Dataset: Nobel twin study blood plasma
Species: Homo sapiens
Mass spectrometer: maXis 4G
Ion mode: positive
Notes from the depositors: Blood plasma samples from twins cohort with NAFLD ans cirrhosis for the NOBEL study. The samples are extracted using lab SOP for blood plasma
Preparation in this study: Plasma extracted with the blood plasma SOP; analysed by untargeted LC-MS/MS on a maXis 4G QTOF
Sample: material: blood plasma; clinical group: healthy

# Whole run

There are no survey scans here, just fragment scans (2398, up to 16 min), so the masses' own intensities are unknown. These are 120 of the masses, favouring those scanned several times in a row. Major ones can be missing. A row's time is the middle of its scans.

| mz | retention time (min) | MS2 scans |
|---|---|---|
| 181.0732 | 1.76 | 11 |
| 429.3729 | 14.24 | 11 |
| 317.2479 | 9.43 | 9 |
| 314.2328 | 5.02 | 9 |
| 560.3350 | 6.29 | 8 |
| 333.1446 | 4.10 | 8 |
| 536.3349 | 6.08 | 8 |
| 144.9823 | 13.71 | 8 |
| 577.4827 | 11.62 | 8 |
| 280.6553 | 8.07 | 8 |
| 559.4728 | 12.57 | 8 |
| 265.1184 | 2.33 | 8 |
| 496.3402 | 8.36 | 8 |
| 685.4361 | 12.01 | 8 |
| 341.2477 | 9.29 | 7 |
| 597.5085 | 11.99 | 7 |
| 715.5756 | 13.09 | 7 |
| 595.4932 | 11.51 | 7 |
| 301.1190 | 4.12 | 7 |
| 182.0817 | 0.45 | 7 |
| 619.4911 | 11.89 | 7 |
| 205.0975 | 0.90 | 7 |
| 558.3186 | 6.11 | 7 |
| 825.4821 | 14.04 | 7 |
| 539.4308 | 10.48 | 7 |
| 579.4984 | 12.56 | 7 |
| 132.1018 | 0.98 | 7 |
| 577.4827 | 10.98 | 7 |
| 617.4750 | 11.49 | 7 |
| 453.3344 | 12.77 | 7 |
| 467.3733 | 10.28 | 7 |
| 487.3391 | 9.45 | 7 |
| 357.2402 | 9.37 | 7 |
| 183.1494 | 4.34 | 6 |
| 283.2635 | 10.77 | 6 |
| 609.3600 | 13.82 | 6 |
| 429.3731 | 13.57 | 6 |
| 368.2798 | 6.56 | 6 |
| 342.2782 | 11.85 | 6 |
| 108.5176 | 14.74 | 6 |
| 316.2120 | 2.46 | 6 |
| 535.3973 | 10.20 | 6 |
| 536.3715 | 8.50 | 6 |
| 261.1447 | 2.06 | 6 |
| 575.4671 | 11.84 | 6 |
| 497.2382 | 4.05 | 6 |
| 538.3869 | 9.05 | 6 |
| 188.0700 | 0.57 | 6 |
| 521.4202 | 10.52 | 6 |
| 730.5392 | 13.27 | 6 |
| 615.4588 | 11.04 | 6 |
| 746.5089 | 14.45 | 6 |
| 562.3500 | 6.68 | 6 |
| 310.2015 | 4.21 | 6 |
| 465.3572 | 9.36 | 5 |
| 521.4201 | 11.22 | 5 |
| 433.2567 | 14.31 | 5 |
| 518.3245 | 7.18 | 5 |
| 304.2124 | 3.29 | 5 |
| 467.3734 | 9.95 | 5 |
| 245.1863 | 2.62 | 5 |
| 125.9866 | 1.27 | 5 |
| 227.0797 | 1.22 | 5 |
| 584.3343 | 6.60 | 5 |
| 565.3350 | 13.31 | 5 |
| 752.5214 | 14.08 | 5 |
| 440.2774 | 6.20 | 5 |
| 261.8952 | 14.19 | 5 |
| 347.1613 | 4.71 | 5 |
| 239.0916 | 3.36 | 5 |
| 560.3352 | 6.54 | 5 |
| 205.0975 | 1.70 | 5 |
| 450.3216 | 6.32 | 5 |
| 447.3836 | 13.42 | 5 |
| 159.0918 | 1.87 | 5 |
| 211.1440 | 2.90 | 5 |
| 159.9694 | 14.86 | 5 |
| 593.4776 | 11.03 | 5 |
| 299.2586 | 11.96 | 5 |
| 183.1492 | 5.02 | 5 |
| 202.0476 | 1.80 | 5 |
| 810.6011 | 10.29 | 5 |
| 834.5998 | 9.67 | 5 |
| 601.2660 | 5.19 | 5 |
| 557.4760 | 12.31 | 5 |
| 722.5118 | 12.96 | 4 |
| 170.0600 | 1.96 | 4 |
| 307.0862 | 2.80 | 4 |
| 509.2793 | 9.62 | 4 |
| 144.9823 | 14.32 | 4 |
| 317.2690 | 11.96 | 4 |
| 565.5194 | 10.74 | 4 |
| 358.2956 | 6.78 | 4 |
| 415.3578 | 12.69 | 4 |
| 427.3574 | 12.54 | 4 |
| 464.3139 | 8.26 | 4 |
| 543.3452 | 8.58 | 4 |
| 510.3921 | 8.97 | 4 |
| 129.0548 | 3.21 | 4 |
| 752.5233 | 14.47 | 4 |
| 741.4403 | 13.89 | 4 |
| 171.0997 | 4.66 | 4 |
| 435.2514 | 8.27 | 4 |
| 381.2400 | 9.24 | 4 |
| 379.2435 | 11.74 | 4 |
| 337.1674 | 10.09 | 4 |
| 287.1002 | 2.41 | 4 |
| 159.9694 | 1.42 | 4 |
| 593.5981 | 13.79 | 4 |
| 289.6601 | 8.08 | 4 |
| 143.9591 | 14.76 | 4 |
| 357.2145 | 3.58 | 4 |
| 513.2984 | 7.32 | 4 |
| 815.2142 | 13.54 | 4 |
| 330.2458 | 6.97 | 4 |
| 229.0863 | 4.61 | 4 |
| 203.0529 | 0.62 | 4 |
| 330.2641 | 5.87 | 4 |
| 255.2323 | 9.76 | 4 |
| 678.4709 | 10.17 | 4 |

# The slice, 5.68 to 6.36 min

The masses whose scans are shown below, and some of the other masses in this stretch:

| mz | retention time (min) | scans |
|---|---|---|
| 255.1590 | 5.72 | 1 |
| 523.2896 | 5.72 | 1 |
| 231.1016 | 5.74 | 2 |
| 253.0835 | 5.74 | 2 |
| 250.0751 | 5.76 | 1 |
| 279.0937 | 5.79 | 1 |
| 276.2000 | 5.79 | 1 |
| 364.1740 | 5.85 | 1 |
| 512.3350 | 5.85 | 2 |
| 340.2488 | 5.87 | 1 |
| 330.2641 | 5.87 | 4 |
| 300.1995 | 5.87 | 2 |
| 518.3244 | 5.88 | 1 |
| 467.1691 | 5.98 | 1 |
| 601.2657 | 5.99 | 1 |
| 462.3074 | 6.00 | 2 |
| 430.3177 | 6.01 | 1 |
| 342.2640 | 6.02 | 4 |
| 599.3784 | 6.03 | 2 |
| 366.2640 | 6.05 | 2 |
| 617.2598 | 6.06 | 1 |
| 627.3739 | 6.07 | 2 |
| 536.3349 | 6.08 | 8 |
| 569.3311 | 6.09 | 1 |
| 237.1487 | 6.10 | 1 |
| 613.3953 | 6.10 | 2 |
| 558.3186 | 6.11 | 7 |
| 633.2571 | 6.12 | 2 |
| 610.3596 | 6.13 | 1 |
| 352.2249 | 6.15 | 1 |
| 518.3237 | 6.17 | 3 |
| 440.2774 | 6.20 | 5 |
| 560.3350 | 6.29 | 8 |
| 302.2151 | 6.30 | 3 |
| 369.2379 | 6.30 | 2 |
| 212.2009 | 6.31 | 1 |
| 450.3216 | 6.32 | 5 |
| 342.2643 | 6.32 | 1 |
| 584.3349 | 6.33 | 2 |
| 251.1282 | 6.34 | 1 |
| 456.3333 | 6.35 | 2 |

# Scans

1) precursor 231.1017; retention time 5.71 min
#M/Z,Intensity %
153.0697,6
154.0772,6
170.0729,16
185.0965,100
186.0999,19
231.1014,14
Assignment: Likely formula C14H14O3 ([M+H]+, ion C14H15O3+). (p = 0.99). Class: Naphthalenes.
Peak formulas, by exact mass:
m/z 153.0697 C12H9+ loss of C2H6O3
m/z 170.0729 C12H10O+•
m/z 185.0965 C13H13O+ loss of CH2O2
m/z 231.1014 C14H15O3+ precursor

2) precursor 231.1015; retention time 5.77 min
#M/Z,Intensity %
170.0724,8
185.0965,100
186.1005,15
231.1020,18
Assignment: Likely formula C14H14O3 ([M+H]+, ion C14H15O3+). (p = 0.98). Class: Naphthalenes.
Peak formulas, by exact mass:
m/z 185.0965 C13H13O+ loss of CH2O2
m/z 231.1020 C14H15O3+ precursor

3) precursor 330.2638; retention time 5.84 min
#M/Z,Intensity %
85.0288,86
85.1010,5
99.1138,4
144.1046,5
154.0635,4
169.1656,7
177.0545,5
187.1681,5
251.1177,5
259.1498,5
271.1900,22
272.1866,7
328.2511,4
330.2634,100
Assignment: Ion formula C18H36NO4+; adduct and structure open. (p = 0.98).
Peak formulas, by exact mass:
m/z 85.0288 C4H5O2+
m/z 85.1010 C6H13+
m/z 271.1900 C15H27O4+ loss of C3H9N
m/z 272.1866 C14H26NO4+ loss of C4H10
m/z 330.2634 C18H36NO4+ precursor

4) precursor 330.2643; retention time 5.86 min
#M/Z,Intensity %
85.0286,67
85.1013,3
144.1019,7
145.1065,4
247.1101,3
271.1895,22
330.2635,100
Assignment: Fragments are those of a acylcarnitine. Mass fits CAR 11:0, C18H35NO4, as [M+H]+. Branching and the place of the chain on the backbone are not determined.
Peak formulas, by exact mass:
m/z 85.0286 C4H5O2+
m/z 85.1013 C6H13+
m/z 144.1019 C7H14NO2+ loss of C11H22O2
m/z 271.1895 C15H27O4+ loss of C3H9N
m/z 330.2635 C18H36NO4+ precursor

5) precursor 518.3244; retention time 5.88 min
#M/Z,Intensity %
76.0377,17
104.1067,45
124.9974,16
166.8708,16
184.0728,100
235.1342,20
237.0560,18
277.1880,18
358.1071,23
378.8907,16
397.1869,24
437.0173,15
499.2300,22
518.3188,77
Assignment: lysophosphatidylcholine; LPC 18:3; C26H48NO7P; [M+H]+.
Peak formulas, by exact mass:
m/z 104.1067 C5H14NO+
m/z 184.0728 C5H15NO4P+
m/z 237.0560 C11H12NO3P+•
m/z 518.3188 C26H49NO7P+ precursor

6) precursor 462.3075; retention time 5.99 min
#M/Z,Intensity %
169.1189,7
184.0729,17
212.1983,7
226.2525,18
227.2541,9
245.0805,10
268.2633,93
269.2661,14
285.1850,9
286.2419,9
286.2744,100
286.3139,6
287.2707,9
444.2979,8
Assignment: Precursor loses C6H8O6 to 286.2744.

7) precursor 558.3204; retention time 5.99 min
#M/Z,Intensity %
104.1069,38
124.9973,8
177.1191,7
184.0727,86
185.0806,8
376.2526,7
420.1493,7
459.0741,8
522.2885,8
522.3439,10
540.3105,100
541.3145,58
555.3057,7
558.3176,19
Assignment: Likely formula C28H48NO8P ([M+H]+, ion C28H49NO8P+). (p = 0.77). Class: Glycerophospholipids.
Peak formulas, by exact mass:
m/z 104.1069 C5H14NO+
m/z 184.0727 C5H15NO4P+
m/z 185.0806 C9H13O4+
m/z 540.3105 C28H47NO7P+ loss of H2O
m/z 541.3145 C28H48NO7P+•
m/z 558.3176 C28H49NO8P+ precursor

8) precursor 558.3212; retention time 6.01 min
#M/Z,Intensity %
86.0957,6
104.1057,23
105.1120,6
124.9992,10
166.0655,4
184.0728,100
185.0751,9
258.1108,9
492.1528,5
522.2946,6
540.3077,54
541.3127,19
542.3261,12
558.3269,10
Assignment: Likely formula C28H48NO8P ([M+H]+, ion C28H49NO8P+). (p = 0.87). Class: Glycerophospholipids.
Peak formulas, by exact mass:
m/z 86.0957 C5H12N+
m/z 124.9992 C2H6O4P+
m/z 166.0655 C12H8N+
m/z 184.0728 C5H15NO4P+
m/z 258.1108 C8H21NO6P+
m/z 540.3077 C28H47NO7P+ loss of H2O

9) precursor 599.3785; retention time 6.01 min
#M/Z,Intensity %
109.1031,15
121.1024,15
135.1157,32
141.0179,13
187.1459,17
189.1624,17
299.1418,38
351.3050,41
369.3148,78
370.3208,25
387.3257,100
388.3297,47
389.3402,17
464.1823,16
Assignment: Likely formula C32H54O10 ([M+H]+, ion C32H55O10+).

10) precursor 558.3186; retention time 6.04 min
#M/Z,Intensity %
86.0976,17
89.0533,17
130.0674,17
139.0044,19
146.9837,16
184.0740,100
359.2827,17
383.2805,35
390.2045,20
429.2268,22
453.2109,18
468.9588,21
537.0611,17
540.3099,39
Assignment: Ion formula probably C26H50NNaO8P+. This ion alone may not settle the call.

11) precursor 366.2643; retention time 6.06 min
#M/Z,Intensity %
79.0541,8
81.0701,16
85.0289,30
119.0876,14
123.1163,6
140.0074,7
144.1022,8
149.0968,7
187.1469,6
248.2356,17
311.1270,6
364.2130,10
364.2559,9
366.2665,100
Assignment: Small ions: 149.0968 C10H13O+, 144.1022 C7H14NO2+, 123.1163 C9H15+, 85.0289 C4H5O2+, 81.0701 C6H9+, 79.0541 C6H7+.

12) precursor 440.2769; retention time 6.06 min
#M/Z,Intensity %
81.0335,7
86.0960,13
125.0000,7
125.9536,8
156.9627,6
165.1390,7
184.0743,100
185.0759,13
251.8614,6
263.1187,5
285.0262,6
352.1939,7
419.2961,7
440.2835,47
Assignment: Likely formula C20H42NO7P ([M+H]+, ion C20H43NO7P+). (p = 0.84). Class: Glycerophospholipids.
Peak formulas, by exact mass:
m/z 81.0335 C5H5O+
m/z 86.0960 C5H12N+
m/z 125.0000 C2H6O4P+
m/z 184.0743 C5H15NO4P+
Candidates for C20H42NO7P [M+H]+, with the chance of each:
CCCCCCOCC(COP(=O)([O-])OCC[N+](C)(C)C)OC(=O)CCCCC, p=0.14
CCCCCCOC(COC(=O)CCCCC)COP(=O)([O-])OCC[N+](C)(C)C, p=0.05
other, p=0.81

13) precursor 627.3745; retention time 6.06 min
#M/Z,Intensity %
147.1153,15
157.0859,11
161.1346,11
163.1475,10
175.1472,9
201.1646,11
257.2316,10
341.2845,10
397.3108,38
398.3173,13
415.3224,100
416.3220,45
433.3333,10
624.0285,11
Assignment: Likely formula C33H54O11 ([M+H]+, ion C33H55O11+). (p = 0.75). Class: Steroids and steroid derivatives.
Peak formulas, by exact mass:
m/z 157.0859 C8H13O3+
m/z 163.1475 C12H19+
m/z 175.1472 C13H19+
m/z 201.1646 C15H21+
m/z 341.2845 C24H37O+
m/z 397.3108 C27H41O2+
m/z 398.3173 C27H42O2+•
m/z 415.3224 C27H43O3+

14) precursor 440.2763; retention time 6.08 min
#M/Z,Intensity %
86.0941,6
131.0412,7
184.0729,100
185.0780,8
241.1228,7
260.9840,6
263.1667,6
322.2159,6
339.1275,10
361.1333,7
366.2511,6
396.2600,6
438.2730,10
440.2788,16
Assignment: Tentatively the lipid LPC 12:0 (C20H42NO7P, [M+H]+). (p = 0.56).
Peak formulas, by exact mass:
m/z 184.0729 C5H15NO4P+
m/z 241.1228 C16H17O2+
m/z 440.2788 C20H43NO7P+ precursor

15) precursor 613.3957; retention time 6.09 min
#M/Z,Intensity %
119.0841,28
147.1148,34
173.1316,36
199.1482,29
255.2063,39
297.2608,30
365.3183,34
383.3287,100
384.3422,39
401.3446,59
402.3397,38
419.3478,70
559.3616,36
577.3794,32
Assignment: Ion formula C33H57O10+; adduct and structure open. This scan alone may not settle the call.

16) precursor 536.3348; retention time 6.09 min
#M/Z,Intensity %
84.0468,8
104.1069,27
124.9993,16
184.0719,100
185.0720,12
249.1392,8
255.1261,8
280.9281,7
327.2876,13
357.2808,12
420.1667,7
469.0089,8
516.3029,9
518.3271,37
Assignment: Likely formula C26H50NO8P ([M+H]+, ion C26H51NO8P+).

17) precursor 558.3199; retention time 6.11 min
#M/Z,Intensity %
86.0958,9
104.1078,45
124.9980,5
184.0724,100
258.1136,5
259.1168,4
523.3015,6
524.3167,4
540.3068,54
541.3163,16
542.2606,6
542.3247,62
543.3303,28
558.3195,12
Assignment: Elutes with scan 16, and together they fit one molecule, C26H50NO8P, as [M+H]+ there and [M+Na]+ here. From this scan alone: Likely formula C28H48NO8P ([M+H]+, ion C28H49NO8P+). (p = 0.87).
Peak formulas, by exact mass:
m/z 86.0958 C5H12N+
m/z 104.1078 C5H14NO+
m/z 184.0724 C5H15NO4P+
m/z 540.3068 C28H47NO7P+ loss of H2O
m/z 541.3163 C28H48NO7P+•
m/z 558.3195 C28H49NO8P+ precursor

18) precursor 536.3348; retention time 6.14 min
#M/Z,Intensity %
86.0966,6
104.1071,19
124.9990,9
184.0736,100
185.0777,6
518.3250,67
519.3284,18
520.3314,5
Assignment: Likely formula C26H50NO8P ([M+H]+, ion C26H51NO8P+). (p = 0.81).
Peak formulas, by exact mass:
m/z 86.0966 C5H12N+
m/z 104.1071 C5H14NO+
m/z 124.9990 C2H6O4P+
m/z 184.0736 C5H15NO4P+
m/z 518.3250 C26H49NO7P+ loss of H2O

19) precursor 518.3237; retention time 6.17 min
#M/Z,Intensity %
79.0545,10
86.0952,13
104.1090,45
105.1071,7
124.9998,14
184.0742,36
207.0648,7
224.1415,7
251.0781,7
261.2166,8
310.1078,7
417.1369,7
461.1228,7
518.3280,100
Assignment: Small ions: 79.0545 C6H7+.

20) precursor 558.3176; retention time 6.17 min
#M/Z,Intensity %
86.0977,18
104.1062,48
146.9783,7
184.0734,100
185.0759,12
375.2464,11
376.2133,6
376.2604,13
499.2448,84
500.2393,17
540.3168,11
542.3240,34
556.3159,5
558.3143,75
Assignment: Elutes with scan 16, and together they fit one molecule, C26H50NO8P, as [M+H]+ there and [M+Na]+ here. So this ion is probably C26H50NNaO8P+.
Peak formulas, by exact mass:
m/z 104.1062 C5H14NO+
m/z 499.2448 C23H41NaO8P+ loss of C3H9N
m/z 500.2393 C22H40NNaO8P+ loss of C4H10
m/z 558.3143 C26H50NNaO8P+ precursor

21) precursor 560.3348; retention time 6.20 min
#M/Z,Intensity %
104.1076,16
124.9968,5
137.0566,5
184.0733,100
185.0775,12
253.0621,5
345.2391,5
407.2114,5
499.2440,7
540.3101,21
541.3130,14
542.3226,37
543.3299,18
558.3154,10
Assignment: Tentatively the lipid LPC 20:4;O (C28H50NO8P, [M+H]+). (p = 0.65).
Peak formulas, by exact mass:
m/z 104.1076 C5H14NO+
m/z 184.0733 C5H15NO4P+
m/z 253.0621 C12H14O4P+
m/z 542.3226 C28H49NO7P+ loss of H2O

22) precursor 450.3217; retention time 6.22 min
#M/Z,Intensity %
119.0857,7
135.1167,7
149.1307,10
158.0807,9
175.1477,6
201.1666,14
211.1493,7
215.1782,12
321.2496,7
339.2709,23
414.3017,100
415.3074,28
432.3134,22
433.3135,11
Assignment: Ion formula C26H44NO5+; adduct and structure open. This scan alone may not settle the call.

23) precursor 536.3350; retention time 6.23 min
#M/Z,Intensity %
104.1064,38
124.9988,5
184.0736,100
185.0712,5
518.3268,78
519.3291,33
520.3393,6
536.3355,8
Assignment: Likely formula C26H50NO8P ([M+H]+, ion C26H51NO8P+). (p = 0.80). Class: Glycerophospholipids.
Peak formulas, by exact mass:
m/z 104.1064 C5H14NO+
m/z 184.0736 C5H15NO4P+
m/z 536.3355 C26H51NO8P+ precursor

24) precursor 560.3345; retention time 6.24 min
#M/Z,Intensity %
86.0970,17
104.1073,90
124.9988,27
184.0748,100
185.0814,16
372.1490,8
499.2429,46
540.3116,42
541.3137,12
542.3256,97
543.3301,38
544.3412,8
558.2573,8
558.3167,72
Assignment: Probably LPC 20:4;O, C28H50NO8P, as [M+H]+. (p = 0.74).
Peak formulas, by exact mass:
m/z 86.0970 C5H12N+
m/z 104.1073 C5H14NO+
m/z 184.0748 C12H10NO+
m/z 185.0814 C9H13O4+
m/z 542.3256 C28H49NO7P+ loss of H2O

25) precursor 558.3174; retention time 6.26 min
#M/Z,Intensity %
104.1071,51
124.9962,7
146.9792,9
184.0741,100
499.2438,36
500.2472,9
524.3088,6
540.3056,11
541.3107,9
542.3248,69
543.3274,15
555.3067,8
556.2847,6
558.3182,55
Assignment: Appears at about the same time as scan 16, and together they fit one molecule, C26H50NO8P, as [M+H]+ there and [M+Na]+ here. So this ion is probably C26H50NNaO8P+.
Peak formulas, by exact mass:
m/z 104.1071 C5H14NO+
m/z 499.2438 C23H41NaO8P+ loss of C3H9N
m/z 540.3056 C26H48NNaO7P+ loss of H2O
m/z 558.3182 C26H50NNaO8P+ precursor

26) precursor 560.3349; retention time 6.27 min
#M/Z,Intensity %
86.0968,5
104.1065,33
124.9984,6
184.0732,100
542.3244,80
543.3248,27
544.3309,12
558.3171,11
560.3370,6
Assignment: Probably LPC 20:4;O, C28H50NO8P, as [M+H]+. (p = 0.80).
Peak formulas, by exact mass:
m/z 86.0968 C5H12N+
m/z 104.1065 C5H14NO+
m/z 184.0732 C5H15NO4P+
m/z 542.3244 C28H49NO7P+ loss of H2O
m/z 560.3370 C28H51NO8P+ precursor

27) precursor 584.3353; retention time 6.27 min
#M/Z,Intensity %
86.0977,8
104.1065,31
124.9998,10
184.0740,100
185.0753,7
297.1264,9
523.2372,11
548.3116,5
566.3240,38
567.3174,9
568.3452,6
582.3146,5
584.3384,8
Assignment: Likely formula C30H50NO8P ([M+H]+, ion C30H51NO8P+). (p = 0.90). Class: Glycerophospholipids.
Peak formulas, by exact mass:
m/z 104.1065 C5H14NO+
m/z 124.9998 C2H6O4P+
m/z 184.0740 C5H15NO4P+
m/z 297.1264 C22H17O+
m/z 566.3240 C30H49NO7P+ loss of H2O
m/z 584.3384 C30H51NO8P+ precursor

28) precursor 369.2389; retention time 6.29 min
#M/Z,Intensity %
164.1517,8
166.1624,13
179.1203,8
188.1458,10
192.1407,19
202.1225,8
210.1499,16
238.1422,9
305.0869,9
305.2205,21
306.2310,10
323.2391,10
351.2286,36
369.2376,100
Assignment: Likely formula C19H32N2O5 ([M+H]+, ion C19H33N2O5+).

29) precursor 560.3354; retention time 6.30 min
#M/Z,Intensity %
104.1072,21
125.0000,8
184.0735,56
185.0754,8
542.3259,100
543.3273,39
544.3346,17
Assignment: Probably LPC 20:4;O, C28H50NO8P, as [M+H]+. (p = 0.79).
Peak formulas, by exact mass:
m/z 104.1072 C5H14NO+
m/z 125.0000 C2H6O4P+
m/z 184.0735 C5H15NO4P+
m/z 542.3259 C28H49NO7P+ loss of H2O

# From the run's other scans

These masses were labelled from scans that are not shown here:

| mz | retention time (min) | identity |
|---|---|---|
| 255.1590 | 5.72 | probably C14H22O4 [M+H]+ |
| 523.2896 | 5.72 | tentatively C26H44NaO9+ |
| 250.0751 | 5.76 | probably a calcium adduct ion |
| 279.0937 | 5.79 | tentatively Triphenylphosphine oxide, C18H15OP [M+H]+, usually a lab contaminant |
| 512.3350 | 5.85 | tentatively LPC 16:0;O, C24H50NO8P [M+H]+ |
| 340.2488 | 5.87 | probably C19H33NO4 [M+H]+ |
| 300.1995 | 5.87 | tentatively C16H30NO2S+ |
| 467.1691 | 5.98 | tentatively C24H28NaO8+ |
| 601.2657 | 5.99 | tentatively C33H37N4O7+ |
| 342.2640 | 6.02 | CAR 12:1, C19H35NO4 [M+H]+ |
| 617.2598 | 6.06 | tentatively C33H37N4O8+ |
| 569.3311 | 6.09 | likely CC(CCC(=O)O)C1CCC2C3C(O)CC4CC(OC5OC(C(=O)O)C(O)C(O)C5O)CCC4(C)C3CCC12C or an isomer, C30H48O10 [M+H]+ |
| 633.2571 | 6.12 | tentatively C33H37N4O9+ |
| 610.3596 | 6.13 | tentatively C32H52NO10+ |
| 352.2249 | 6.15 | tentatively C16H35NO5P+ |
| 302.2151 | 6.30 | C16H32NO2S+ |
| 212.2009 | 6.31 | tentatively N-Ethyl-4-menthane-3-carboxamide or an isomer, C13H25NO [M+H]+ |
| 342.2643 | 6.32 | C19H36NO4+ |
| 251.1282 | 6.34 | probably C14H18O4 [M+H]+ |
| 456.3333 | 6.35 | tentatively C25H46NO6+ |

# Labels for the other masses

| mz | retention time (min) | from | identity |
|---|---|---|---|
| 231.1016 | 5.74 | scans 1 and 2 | probably C14H14O3 [M+H]+ |
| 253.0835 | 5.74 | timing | probably [M+Na]+ of the molecule that gives 231.1016 (C14H14O3) |
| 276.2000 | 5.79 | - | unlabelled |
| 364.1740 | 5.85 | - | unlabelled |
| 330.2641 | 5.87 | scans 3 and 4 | CAR 11:0, C18H35NO4 [M+H]+ |
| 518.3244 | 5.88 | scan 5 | LPC 18:3, C26H48NO7P [M+H]+ |
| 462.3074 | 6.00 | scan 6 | unlabelled |
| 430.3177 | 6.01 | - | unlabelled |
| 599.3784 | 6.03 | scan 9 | probably C32H54O10 [M+H]+ |
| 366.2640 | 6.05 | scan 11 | unlabelled |
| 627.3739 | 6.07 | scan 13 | probably C33H54O11 [M+H]+ |
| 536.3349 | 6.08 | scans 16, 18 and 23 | probably C26H50NO8P [M+H]+ |
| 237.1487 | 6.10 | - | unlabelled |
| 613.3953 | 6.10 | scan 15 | probably C33H57O10+ |
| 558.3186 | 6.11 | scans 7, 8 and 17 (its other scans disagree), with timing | probably C28H48NO8P [M+H]+, though it may just be [M+Na]+ of the molecule that gives 536.3349 (C26H50NO8P) |
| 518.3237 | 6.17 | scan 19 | unlabelled |
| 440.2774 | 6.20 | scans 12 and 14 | tentatively LPC 12:0, C20H42NO7P [M+H]+, often an added standard |
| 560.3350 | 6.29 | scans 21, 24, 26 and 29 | likely LPC 20:4;O, C28H50NO8P [M+H]+ |
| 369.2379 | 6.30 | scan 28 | probably C19H32N2O5 [M+H]+ |
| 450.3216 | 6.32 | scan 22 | probably C26H44NO5+ |
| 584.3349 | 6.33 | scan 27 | probably C30H50NO8P [M+H]+ |

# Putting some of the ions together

- At 5.74 min, 2 masses probably come from one molecule, C14H14O3: 231.1016 [M+H]+ and 253.0835 [M+Na]+.